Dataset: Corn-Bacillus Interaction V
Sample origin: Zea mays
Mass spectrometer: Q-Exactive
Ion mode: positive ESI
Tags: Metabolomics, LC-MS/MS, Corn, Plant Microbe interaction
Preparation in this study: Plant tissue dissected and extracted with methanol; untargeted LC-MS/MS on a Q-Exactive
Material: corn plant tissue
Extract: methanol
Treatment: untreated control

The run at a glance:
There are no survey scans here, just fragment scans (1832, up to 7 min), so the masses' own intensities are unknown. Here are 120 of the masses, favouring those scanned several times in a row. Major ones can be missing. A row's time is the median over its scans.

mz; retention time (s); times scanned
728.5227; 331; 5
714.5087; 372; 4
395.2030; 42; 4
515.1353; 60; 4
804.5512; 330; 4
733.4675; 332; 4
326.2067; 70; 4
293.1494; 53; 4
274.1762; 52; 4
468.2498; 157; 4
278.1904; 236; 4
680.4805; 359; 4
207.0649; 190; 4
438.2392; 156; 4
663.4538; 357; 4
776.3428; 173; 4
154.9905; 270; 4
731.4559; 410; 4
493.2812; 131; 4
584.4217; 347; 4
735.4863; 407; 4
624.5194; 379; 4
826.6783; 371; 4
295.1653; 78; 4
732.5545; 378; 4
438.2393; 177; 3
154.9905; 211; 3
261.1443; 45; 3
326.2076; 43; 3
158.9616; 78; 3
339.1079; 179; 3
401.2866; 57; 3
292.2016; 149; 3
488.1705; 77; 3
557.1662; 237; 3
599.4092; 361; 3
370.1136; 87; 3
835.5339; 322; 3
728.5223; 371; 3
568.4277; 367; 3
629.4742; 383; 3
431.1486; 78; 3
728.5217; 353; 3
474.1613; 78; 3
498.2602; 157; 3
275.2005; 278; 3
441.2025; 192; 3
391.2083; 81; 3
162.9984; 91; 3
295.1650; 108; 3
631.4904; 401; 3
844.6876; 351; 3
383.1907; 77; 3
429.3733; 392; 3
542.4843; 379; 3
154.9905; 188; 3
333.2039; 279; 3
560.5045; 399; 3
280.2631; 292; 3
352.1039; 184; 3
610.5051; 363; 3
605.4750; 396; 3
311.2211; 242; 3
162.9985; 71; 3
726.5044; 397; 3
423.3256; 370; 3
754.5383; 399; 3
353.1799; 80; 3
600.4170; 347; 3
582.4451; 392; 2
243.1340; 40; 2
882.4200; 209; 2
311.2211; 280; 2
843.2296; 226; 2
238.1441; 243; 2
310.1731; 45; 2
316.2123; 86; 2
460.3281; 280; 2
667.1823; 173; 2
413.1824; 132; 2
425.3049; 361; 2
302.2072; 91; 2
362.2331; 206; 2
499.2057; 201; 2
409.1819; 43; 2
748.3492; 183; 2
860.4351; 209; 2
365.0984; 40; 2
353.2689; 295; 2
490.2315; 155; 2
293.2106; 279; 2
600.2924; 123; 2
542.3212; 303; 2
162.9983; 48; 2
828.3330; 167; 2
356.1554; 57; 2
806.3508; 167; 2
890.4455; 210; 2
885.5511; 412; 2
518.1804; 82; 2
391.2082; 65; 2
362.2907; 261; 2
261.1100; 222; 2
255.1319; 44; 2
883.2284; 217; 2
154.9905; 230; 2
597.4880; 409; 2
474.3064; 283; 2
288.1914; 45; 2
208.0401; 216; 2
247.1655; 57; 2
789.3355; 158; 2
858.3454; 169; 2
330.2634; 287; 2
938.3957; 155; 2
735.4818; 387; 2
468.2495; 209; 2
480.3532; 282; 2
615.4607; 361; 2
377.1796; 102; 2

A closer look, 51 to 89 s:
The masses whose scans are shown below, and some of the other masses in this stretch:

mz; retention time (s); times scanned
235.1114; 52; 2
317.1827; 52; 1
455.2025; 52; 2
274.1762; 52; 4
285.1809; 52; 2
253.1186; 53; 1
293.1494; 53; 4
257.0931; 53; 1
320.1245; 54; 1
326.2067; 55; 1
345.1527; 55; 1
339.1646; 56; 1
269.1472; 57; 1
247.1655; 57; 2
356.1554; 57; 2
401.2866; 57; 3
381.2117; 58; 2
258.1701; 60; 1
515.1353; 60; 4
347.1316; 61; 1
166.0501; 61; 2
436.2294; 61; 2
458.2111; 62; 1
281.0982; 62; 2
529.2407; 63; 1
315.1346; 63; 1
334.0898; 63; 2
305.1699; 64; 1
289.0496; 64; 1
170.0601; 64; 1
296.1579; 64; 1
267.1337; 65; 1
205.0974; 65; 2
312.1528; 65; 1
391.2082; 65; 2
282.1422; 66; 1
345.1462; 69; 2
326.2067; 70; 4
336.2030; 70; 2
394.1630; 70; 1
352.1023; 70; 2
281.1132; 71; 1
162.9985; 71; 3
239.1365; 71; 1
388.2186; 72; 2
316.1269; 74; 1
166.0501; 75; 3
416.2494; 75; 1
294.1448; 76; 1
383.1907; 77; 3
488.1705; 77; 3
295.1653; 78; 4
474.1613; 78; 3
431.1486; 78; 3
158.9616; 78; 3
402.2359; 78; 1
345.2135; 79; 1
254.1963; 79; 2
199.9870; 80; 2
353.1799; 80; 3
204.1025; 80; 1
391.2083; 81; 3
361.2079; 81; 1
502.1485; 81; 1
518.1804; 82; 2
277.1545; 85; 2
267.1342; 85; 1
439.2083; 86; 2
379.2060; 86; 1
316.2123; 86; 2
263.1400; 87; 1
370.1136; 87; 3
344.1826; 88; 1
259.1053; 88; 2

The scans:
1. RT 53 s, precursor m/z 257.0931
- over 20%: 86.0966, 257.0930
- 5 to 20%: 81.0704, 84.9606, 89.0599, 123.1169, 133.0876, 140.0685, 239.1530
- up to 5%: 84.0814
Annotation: Likely formula C9H18N2O3S ([M+Na]+, ion C9H18N2NaO3S+). Confidence 0.91. Likely class: Carboxylic acids and derivatives. Another ion of the same compound would help confirm this.
Peak assignments:
  m/z 257.0930 precursor
  m/z 140.0685 C5H11NNaO2+ (loss of C4H7NOS)
  m/z 123.1169 C9H15+ (loss of H3N2NaO3S)
  m/z 89.0599 C4H9O2+ (loss of C5H9N2NaOS)
  m/z 86.0966 C5H12N+ (loss of C4H6NNaO3S)
  m/z 84.0814 C5H10N+ (loss of C4H8NNaO3S)
  m/z 81.0704 C6H9+ (loss of C3H9N2NaO3S)

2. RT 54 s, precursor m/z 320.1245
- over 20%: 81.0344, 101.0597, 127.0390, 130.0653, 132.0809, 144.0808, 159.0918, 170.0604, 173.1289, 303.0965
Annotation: [M+H]+ of C15H17N3O5; a weak lead is Tryptophyl-Aspartate, NC(Cc1c[nH]c2ccccc12)C(=O)NC(CC(=O)O)C(=O)O or something close to it. Confidence 0.66. Likely class: Carboxylic acids and derivatives.
Peak assignments:
  m/z 303.0965 C15H15N2O5+ (loss of NH3)
  m/z 170.0604 C11H8NO+ (loss of C4H10N2O4)
  m/z 159.0918 C10H11N2+ (loss of C5H7NO5)
  m/z 144.0808 C10H10N+ (loss of C5H8N2O5)
  m/z 132.0809 C9H10N+ (loss of C6H8N2O5)
  m/z 130.0653 C9H8N+ (loss of C6H10N2O5)
  m/z 127.0390 C6H7O3+ (loss of C9H11N3O2)
  m/z 101.0597 C5H9O2+
  m/z 81.0344 C5H5O+

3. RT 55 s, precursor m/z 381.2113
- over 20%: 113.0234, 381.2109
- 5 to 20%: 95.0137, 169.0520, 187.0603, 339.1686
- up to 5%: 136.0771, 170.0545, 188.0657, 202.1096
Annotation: Fragments with one fitting formula: 113.0234 C5H5O3+, 95.0137 C5H3O2+. Formula: undetermined. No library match.

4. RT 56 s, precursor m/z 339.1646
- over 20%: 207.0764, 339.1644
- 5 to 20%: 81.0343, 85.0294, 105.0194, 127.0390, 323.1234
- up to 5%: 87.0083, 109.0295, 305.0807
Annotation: Fragments with one fitting formula: 87.0083 C3H3O3+, 85.0294 C4H5O2+, 81.0343 C5H5O+. Formula: undetermined. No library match.

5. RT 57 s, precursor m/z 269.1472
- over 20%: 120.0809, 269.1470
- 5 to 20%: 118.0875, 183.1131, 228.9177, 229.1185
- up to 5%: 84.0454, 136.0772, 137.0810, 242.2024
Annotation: Likely formula C11H22N2O4 ([M+Na]+, ion C11H22N2NaO4+). Confidence 0.93. Likely class: Carboxylic acids and derivatives. Another ion of the same compound would help confirm this.
Peak assignments:
  m/z 269.1470 precursor
  m/z 183.1131 C9H15N2O2+
  m/z 137.0810 C5H13O4+ (loss of C6H9N2Na)
  m/z 120.0809 C8H10N+
  m/z 84.0454 C4H6NO+ (loss of C7H16NNaO3)

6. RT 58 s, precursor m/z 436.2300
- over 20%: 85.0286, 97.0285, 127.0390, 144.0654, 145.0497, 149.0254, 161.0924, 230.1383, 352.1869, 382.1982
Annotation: Likely formula C18H33N3O9 ([M+H]+, ion C18H34N3O9+). A better scan would help confirm this. Confidence 0.70.
Peak assignments:
  m/z 382.1982 C18H28N3O6+ (loss of 3 H2O)
  m/z 352.1869 C17H26N3O5+
  m/z 230.1383 C11H20NO4+
  m/z 161.0924 C6H13N2O3+
  m/z 145.0497 C6H9O4+
  m/z 144.0654 C6H10NO3+
  m/z 127.0390 C6H7O3+
  m/z 97.0285 C5H5O2+
  m/z 85.0286 C4H5O2+

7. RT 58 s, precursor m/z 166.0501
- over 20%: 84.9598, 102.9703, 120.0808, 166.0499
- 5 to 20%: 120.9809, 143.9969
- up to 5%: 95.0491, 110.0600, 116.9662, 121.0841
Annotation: The ion is C8H8NO3+. A better scan would help confirm this. Much of the strong signal is not assigned to this ion.

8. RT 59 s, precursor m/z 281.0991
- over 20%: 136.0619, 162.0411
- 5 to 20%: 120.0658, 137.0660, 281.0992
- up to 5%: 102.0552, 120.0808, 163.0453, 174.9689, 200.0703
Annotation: [M+H]+ of C10H12N6O4; best candidate, uncertain: 3-hydroxy-2-(7H-purin-6-ylcarbamoylamino)butanoic acid, CC(O)C(NC(=O)Nc1ncnc2nc[nH]c12)C(=O)O. Confidence 0.66.
Peak assignments:
  m/z 281.0992 precursor
  m/z 162.0411 C6H4N5O+ (loss of C4H9NO3)
  m/z 136.0619 C5H6N5+ (loss of C5H7NO4)
  m/z 120.0658 C4H10NO3+ (loss of C6H3N5O)
Chance of each structure for C10H12N6O4 [M+H]+:
  66% 3-hydroxy-2-(7H-purin-6-ylcarbamoylamino)butanoic acid, CC(O)C(NC(=O)Nc1ncnc2nc[nH]c12)C(=O)O
  34% none of these

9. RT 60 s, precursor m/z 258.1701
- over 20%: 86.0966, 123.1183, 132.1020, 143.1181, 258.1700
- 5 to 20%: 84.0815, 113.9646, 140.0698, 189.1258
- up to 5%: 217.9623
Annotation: The ion is C13H24NO4+. A better scan would help confirm this.

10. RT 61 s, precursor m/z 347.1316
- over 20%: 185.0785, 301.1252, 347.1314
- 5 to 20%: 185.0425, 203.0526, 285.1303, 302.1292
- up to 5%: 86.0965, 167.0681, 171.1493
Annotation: Precursor loses CH2O2 to 301.1252, C6H10O5 to 185.0785, C6H12O6 to 167.0681. Fragments with one fitting formula: 86.0965 C5H12N+. Formula: undetermined. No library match.

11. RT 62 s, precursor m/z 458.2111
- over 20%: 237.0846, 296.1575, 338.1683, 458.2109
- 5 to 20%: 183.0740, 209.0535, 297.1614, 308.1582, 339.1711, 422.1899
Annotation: Elutes with scan 6, and the two masses fit one molecule, C18H33N3O9, as [M+H]+ there and [M+Na]+ here. The ion is then C18H33N3NaO9+.
Peak assignments:
  m/z 458.2109 precursor
  m/z 338.1683 C14H25N3NaO5+ (loss of C4H8O4)
  m/z 308.1582 C13H23N3NaO4+ (loss of C5H10O5)
  m/z 296.1575 C12H23N3NaO4+ (loss of C6H10O5)
  m/z 237.0846 C9H14N2NaO4+
  m/z 209.0535 C7H10N2NaO4+
  m/z 183.0740 C6H12N2NaO3+

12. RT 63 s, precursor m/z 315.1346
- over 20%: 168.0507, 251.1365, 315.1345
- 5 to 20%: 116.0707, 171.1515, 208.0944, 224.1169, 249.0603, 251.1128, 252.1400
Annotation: Likely formula C12H24N2O4S ([M+Na]+, ion C12H24N2NaO4S+). Another ion of the same compound would help confirm this. Confidence 0.80.
Peak assignments:
  m/z 315.1345 precursor
  m/z 251.1365 C11H20N2NaO3+ (loss of CH4OS)
  m/z 208.0944 C9H15NNaO3+ (loss of C3H9NOS)
  m/z 116.0707 C5H10NO2+ (loss of C7H14NNaO2S)

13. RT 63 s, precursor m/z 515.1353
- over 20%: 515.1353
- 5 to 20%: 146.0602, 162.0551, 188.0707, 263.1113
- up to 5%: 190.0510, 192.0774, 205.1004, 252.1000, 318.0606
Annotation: Formula: undetermined. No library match.

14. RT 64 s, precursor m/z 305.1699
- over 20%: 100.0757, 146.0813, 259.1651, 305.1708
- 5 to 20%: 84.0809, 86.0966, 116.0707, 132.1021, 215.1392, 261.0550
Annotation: Likely formula C13H24N2O6 ([M+H]+, ion C13H25N2O6+). Confidence 0.78.
Peak assignments:
  m/z 305.1708 precursor
  m/z 259.1651 C12H23N2O4+ (loss of CH2O2)
  m/z 215.1392 C10H19N2O3+ (loss of C3H6O3)
  m/z 146.0813 C6H12NO3+ (loss of C7H13NO3)
  m/z 132.1021 C6H14NO2+ (loss of C7H11NO4)
  m/z 116.0707 C5H10NO2+ (loss of C8H15NO4)
  m/z 100.0757 C5H10NO+
  m/z 86.0966 C5H12N+
  m/z 84.0809 C5H10N+

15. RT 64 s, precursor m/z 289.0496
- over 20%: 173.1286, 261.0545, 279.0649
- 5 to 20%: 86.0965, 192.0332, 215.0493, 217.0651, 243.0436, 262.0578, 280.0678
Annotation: Precursor loses CO to 261.0545. Fragments with one fitting formula: 86.0965 C5H12N+. Formula: undetermined. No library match.

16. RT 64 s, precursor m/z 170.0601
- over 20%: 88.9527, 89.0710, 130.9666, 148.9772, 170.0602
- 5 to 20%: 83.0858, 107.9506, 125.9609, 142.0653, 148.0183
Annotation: Tentative composition C11H8NO+. Another ion of the same compound would help confirm this. Much of the strong signal is not assigned to this ion.

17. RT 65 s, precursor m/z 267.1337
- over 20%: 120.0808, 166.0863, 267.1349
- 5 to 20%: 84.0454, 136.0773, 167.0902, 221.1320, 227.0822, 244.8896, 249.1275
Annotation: [M+H]+ of C13H18N2O4; probably H-Thr-Phe-OH, CC(O)C(N)C(=O)NC(Cc1ccccc1)C(=O)O or a near isomer. Confidence 0.83.
Peak assignments:
  m/z 267.1349 precursor
  m/z 166.0863 C9H12NO2+ (loss of C4H7NO2)
  m/z 120.0808 C8H10N+ (loss of C5H9NO4)
  m/z 84.0454 C4H6NO+ (loss of C9H13NO3)

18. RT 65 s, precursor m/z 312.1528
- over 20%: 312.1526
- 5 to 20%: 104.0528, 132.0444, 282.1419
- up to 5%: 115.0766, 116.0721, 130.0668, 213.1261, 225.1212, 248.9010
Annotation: Tentative composition C12H23N3NaO5+. A better scan would help confirm this.

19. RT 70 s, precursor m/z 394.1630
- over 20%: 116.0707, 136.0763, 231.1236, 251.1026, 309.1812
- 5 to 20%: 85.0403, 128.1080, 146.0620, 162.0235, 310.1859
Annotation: Fragments with one fitting formula: 136.0763 C8H10NO+, 128.1080 C7H14NO+, 116.0707 C5H10NO2+, 85.0403 C3H5N2O+. Commonly read as 136.0763 (tyrosine immonium), though other structures fit. Formula: undetermined. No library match.

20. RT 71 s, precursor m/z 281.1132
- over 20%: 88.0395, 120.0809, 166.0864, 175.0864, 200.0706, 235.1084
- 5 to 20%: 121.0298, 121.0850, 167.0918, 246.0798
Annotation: [M+H]+ of C13H16N2O5. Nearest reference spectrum Asp-Phe, NC(CC(=O)O)C(O)=NC(Cc1ccccc1)C(=O)O; the fit is partial, so an isomer is as likely.
Peak assignments:
  m/z 235.1084 C12H15N2O3+ (loss of CH2O2)
  m/z 200.0706 C12H10NO2+
  m/z 175.0864 C10H11N2O+ (loss of C3H6O4)
  m/z 166.0864 C9H12NO2+ (loss of C4H5NO3)
  m/z 120.0809 C8H10N+ (loss of C5H7NO5)
  m/z 88.0395 C3H6NO2+ (loss of C10H11NO3)

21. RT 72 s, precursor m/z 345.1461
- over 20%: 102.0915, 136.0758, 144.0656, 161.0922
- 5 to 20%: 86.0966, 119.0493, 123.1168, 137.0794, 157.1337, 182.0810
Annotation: Tentative: Tyr-Tyr (C18H20N2O5, [M+H]+), NC(Cc1ccc(O)cc1)C(=O)NC(Cc1ccc(O)cc1)C(=O)O, or a close isomer.
Peak assignments:
  m/z 182.0810 C9H12NO3+ (loss of C9H9NO2)
  m/z 136.0758 C8H10NO+
  m/z 123.1168 C9H15+
  m/z 119.0493 C8H7O+
  m/z 102.0915 C5H12NO+
  m/z 86.0966 C5H12N+

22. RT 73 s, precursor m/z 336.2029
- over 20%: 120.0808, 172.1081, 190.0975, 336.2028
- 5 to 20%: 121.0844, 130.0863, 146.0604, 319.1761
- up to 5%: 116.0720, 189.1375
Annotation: Likely formula C16H25N5O3 ([M+H]+, ion C16H26N5O3+). Confidence 0.99.
Peak assignments:
  m/z 336.2028 precursor
  m/z 319.1761 C16H23N4O3+ (loss of NH3)
  m/z 190.0975 C10H12N3O+ (loss of C6H14N2O2)
  m/z 172.1081 C7H14N3O2+ (loss of C9H12N2O)
  m/z 146.0604 C9H8NO+ (loss of C7H18N4O2)
  m/z 130.0863 C6H12NO2+
  m/z 120.0808 C8H10N+
Chance of each structure for C16H25N5O3 [M+H]+:
  9% COC(=O)C(CCCNC(=N)N)NC(=O)C(N)Cc1ccccc1 (in silico)
  4% N=C(N)NCCCCC(NC(=O)C(N)Cc1ccccc1)C(=O)O (in silico)
  87% none of these

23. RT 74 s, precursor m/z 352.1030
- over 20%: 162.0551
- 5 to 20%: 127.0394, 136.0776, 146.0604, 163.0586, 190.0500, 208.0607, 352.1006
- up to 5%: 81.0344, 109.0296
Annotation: The ion is C16H18NO8+. Another ion of the same compound would help confirm this. Confidence 0.96.
Peak assignments:
  m/z 352.1006 precursor
  m/z 208.0607 C10H10NO4+ (loss of C6H8O4)
  m/z 190.0500 C10H8NO3+ (loss of C6H10O5)
  m/z 162.0551 C9H8NO2+ (loss of C7H10O6)
  m/z 146.0604 C9H8NO+
  m/z 127.0394 C6H7O3+
  m/z 81.0344 C5H5O+

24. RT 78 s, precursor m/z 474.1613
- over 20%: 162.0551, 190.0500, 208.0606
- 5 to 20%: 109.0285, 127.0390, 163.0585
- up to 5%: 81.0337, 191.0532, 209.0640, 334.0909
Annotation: Tentative composition C20H28NO12+. Confidence 0.66.
Peak assignments:
  m/z 208.0606 C10H10NO4+
  m/z 190.0500 C10H8NO3+
  m/z 162.0551 C9H8NO2+
  m/z 127.0390 C6H7O3+
  m/z 109.0285 C6H5O2+

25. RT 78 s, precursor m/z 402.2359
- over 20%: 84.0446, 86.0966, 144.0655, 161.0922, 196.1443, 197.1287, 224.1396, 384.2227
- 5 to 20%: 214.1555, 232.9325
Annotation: Likely formula C17H31N5O6 ([M+H]+, ion C17H32N5O6+). Confidence 0.98.
Peak assignments:
  m/z 384.2227 C17H30N5O5+ (loss of H2O)
  m/z 224.1396 C11H18N3O2+ (loss of C6H14N2O4)
  m/z 214.1555 C10H20N3O2+ (loss of C7H12N2O4)
  m/z 197.1287 C10H17N2O2+
  m/z 196.1443 C10H18N3O+
  m/z 161.0922 C6H13N2O3+
  m/z 144.0655 C6H10NO3+
  m/z 86.0966 C5H12N+
  m/z 84.0446 C4H6NO+
Chance of each structure for C17H31N5O6 [M+H]+:
  19% COC(=O)C(CCC(N)=O)NC(=O)C(CC(C)C)NC(=O)C(N)CCC(N)=O (in silico)
  81% none of these

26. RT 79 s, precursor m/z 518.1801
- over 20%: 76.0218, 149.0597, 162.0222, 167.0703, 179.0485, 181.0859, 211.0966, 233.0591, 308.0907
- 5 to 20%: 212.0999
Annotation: Likely formula C21H31N3O10S ([M+H]+, ion C21H32N3O10S+). Confidence 0.88.
Peak assignments:
  m/z 211.0966 C11H15O4+
  m/z 181.0859 C10H13O3+
  m/z 167.0703 C9H11O3+
  m/z 162.0222 C5H8NO3S+
  m/z 149.0597 C9H9O2+
  m/z 76.0218 C2H6NS+
Chance of each structure for C21H31N3O10S [M+H]+:
  22% COc1cc(C(CCO)SCC(NC(=O)CCC(N)C(=O)O)C(=O)NCC(=O)O)cc(OC)c1O (in silico)
  78% none of these

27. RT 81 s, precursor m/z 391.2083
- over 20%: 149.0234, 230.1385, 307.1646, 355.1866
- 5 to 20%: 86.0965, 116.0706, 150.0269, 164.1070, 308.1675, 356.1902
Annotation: Likely formula C17H30N2O8 ([M+H]+, ion C17H31N2O8+). A better scan would help confirm this. Confidence 0.90.
Peak assignments:
  m/z 355.1866 C17H27N2O6+ (loss of 2 H2O)
  m/z 307.1646 C16H23N2O4+
  m/z 230.1385 C11H20NO4+ (loss of C6H11NO4)
  m/z 164.1070 C10H14NO+
  m/z 149.0234 C8H5O3+
  m/z 116.0706 C5H10NO2+
  m/z 86.0965 C5H12N+
Chance of each structure for C17H30N2O8 [M+H]+:
  13% CC(C)CC(NCC(=O)C(O)C(O)C(O)CO)C(=O)N1CCCC1C(=O)O (in silico)
  87% none of these

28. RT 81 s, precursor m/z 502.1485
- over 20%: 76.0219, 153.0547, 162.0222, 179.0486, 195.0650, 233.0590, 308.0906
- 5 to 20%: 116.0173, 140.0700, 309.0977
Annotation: Likely formula C20H27N3O10S ([M+H]+, ion C20H28N3O10S+). Confidence 0.99.
Peak assignments:
  m/z 309.0977 C15H17O7+ (loss of C5H11N3O3S)
  m/z 195.0650 C10H11O4+
  m/z 162.0222 C5H8NO3S+
  m/z 153.0547 C8H9O3+
  m/z 140.0700 C7H10NO2+
  m/z 116.0173 C4H6NOS+
  m/z 76.0219 C2H6NS+

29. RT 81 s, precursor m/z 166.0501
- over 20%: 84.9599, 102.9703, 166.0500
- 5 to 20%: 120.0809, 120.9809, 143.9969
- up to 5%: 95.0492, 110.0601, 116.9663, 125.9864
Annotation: Reads as calcium adduct ion (CaC2H12N3O3+). Confidence 0.59.

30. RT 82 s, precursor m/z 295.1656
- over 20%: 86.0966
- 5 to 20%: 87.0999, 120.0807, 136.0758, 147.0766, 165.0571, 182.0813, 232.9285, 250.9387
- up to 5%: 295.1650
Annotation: [M+H]+ of C15H22N2O4; probably H-Leu-Tyr-OH, CC(C)CC(N)C(=O)NC(Cc1ccc(O)cc1)C(=O)O or a near isomer. Confidence 0.86.
Peak assignments:
  m/z 295.1650 precursor
  m/z 182.0813 C9H12NO3+ (loss of C6H11NO)
  m/z 147.0766 C5H11N2O3+ (loss of C10H12O)
  m/z 136.0758 C8H10NO+ (loss of C7H13NO3)
  m/z 120.0807 C8H10N+ (loss of C7H13NO4)
  m/z 86.0966 C5H12N+
Chance of each structure for C15H22N2O4 [M+H]+:
  21% H-Leu-Tyr-OH, CC(C)CC(N)C(=O)NC(Cc1ccc(O)cc1)C(=O)O
  14% Ile-Tyr, CCC(C)C(N)C(=O)NC(Cc1ccc(O)cc1)C(=O)O
  65% none of these

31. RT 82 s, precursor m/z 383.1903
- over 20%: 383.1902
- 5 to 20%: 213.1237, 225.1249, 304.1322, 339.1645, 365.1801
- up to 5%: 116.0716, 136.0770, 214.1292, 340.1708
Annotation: Tentative composition C15H28N4NaO6+. A better scan would help confirm this. Confidence 0.72.
Peak assignments:
  m/z 383.1902 precursor
  m/z 365.1801 C15H26N4NaO5+ (loss of H2O)
  m/z 213.1237 C10H17N2O3+ (loss of C5H11N2NaO3)
  m/z 116.0716 C5H10NO2+

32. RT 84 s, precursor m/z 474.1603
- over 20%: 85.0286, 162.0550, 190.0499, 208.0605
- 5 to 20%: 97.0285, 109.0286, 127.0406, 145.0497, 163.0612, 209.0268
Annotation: Tentative composition C20H28NO12+. Confidence 0.66.
Peak assignments:
  m/z 208.0605 C10H10NO4+
  m/z 190.0499 C10H8NO3+
  m/z 162.0550 C9H8NO2+
  m/z 145.0497 C6H9O4+
  m/z 109.0286 C6H5O2+
  m/z 97.0285 C5H5O2+
  m/z 85.0286 C4H5O2+

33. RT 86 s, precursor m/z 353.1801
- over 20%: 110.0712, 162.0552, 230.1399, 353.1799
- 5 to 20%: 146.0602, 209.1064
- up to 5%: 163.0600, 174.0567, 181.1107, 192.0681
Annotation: Likely formula C14H26N4O5 ([M+Na]+, ion C14H26N4NaO5+). Another ion of the same compound would help confirm this. Confidence 0.81.
Peak assignments:
  m/z 353.1799 precursor
  m/z 230.1399 C11H20NO4+ (loss of C3H6N3NaO)
  m/z 192.0681 C13H8N2+•
  m/z 181.1107 C10H15NO2+•
  m/z 162.0552 C9H8NO2+
  m/z 146.0602 C9H8NO+
  m/z 110.0712 C5H8N3+

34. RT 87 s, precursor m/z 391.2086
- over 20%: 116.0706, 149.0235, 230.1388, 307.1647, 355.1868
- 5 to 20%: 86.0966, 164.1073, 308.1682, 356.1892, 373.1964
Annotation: Likely formula C17H30N2O8 ([M+H]+, ion C17H31N2O8+). A better scan would help confirm this. Confidence 0.90.
Peak assignments:
  m/z 373.1964 C17H29N2O7+ (loss of H2O)
  m/z 355.1868 C17H27N2O6+ (loss of 2 H2O)
  m/z 307.1647 C16H23N2O4+
  m/z 230.1388 C11H20NO4+ (loss of C6H11NO4)
  m/z 164.1073 C10H14NO+
  m/z 149.0235 C8H5O3+
  m/z 116.0706 C5H10NO2+
  m/z 86.0966 C5H12N+
Chance of each structure for C17H30N2O8 [M+H]+:
  13% CC(C)CC(NCC(=O)C(O)C(O)C(O)CO)C(=O)N1CCCC1C(=O)O (in silico)
  87% none of these

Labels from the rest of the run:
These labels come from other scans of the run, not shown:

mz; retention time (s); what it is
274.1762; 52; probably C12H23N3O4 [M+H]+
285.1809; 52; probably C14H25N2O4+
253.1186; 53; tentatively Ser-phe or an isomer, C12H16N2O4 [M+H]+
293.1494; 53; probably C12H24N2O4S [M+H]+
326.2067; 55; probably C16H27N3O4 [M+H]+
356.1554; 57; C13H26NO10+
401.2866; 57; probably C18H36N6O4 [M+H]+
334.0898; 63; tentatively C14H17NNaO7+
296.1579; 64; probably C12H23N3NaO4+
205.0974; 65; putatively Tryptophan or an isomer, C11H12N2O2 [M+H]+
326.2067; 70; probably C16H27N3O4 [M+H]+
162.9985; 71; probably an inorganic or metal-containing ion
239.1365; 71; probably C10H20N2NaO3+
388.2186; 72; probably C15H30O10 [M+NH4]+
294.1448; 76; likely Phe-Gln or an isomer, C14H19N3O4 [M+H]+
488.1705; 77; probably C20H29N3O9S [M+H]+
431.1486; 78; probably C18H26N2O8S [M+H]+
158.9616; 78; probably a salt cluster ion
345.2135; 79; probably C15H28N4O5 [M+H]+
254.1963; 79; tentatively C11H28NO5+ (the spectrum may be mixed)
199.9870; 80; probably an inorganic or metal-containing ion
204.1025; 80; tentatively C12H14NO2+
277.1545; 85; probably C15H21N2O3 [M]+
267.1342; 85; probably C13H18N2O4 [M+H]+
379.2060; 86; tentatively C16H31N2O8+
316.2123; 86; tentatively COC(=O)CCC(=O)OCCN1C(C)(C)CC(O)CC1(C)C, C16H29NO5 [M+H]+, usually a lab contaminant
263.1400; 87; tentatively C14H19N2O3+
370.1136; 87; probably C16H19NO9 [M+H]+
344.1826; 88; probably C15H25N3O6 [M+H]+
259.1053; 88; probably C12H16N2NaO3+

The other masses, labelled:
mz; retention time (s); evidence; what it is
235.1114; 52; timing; probably [M+H]+ of the molecule that gives 257.0931 (C9H18N2O3S)
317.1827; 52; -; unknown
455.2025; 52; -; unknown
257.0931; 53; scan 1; probably C9H18N2O3S [M+Na]+
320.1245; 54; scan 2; tentatively Tryptophyl-Aspartate or an isomer, C15H17N3O5 [M+H]+
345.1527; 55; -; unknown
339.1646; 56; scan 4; unknown
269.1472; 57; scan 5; probably C11H22N2O4 [M+Na]+
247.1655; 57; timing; probably [M+H]+ of the molecule that gives 269.1472 (C11H22N2O4)
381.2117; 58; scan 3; unknown
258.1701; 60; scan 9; probably C13H24NO4+
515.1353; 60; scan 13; unknown
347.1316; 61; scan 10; unknown
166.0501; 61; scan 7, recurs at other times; probably C8H8NO3+ (the spectrum may be mixed) (perhaps background, or a peak's tail)
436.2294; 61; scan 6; probably C18H33N3O9 [M+H]+
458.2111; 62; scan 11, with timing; probably [M+Na]+ of the molecule that gives 436.2294 (C18H33N3O9)
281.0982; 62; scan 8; tentatively 3-hydroxy-2-(7H-purin-6-ylcarbamoylamino)butanoic acid, C10H12N6O4 [M+H]+
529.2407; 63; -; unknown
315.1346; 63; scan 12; probably C12H24N2O4S [M+Na]+
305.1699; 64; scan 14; probably C13H24N2O6 [M+H]+
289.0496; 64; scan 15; unknown
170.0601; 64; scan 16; tentatively C11H8NO+ (the spectrum may be mixed)
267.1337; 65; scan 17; likely H-Thr-Phe-OH or an isomer, C13H18N2O4 [M+H]+
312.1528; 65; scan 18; tentatively C12H23N3NaO5+
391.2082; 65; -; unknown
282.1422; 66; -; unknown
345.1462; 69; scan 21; tentatively Tyr-Tyr or an isomer, C18H20N2O5 [M+H]+
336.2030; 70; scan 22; probably C16H25N5O3 [M+H]+
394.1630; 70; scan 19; unknown
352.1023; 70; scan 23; probably C16H18NO8+
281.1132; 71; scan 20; tentatively Asp-Phe or an isomer, C13H16N2O5 [M+H]+
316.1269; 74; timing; probably [M+Na]+ of the molecule that gives 294.1448 (likely Phe-Gln or an isomer)
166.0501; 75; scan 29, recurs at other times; probably a calcium adduct ion (perhaps background, or a peak's tail)
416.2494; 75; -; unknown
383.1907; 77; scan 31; tentatively C15H28N4NaO6+
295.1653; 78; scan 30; likely H-Leu-Tyr-OH or an isomer, C15H22N2O4 [M+H]+
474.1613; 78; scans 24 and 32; tentatively C20H28NO12+
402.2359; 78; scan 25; probably C17H31N5O6 [M+H]+
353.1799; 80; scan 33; probably C14H26N4O5 [M+Na]+
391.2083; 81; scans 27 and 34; probably C17H30N2O8 [M+H]+
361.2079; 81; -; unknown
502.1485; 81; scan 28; probably C20H27N3O10S [M+H]+
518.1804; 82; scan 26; probably C21H31N3O10S [M+H]+
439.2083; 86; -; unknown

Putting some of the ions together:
- At 53 s, 2 masses probably come from one molecule, C9H18N2O3S: 257.0931 [M+Na]+ and 235.1114 [M+H]+.
- At 57 s, 2 masses probably come from one molecule, C11H22N2O4: 269.1472 [M+Na]+ and 247.1655 [M+H]+.
- At 61 s, 2 masses probably come from one molecule, C18H33N3O9: 436.2294 [M+H]+ and 458.2111 [M+Na]+.
- At 76 s, 2 masses probably come from one molecule, likely Phe-Gln or an isomer (C14H19N3O4): 294.1448 [M+H]+ and 316.1269 [M+Na]+.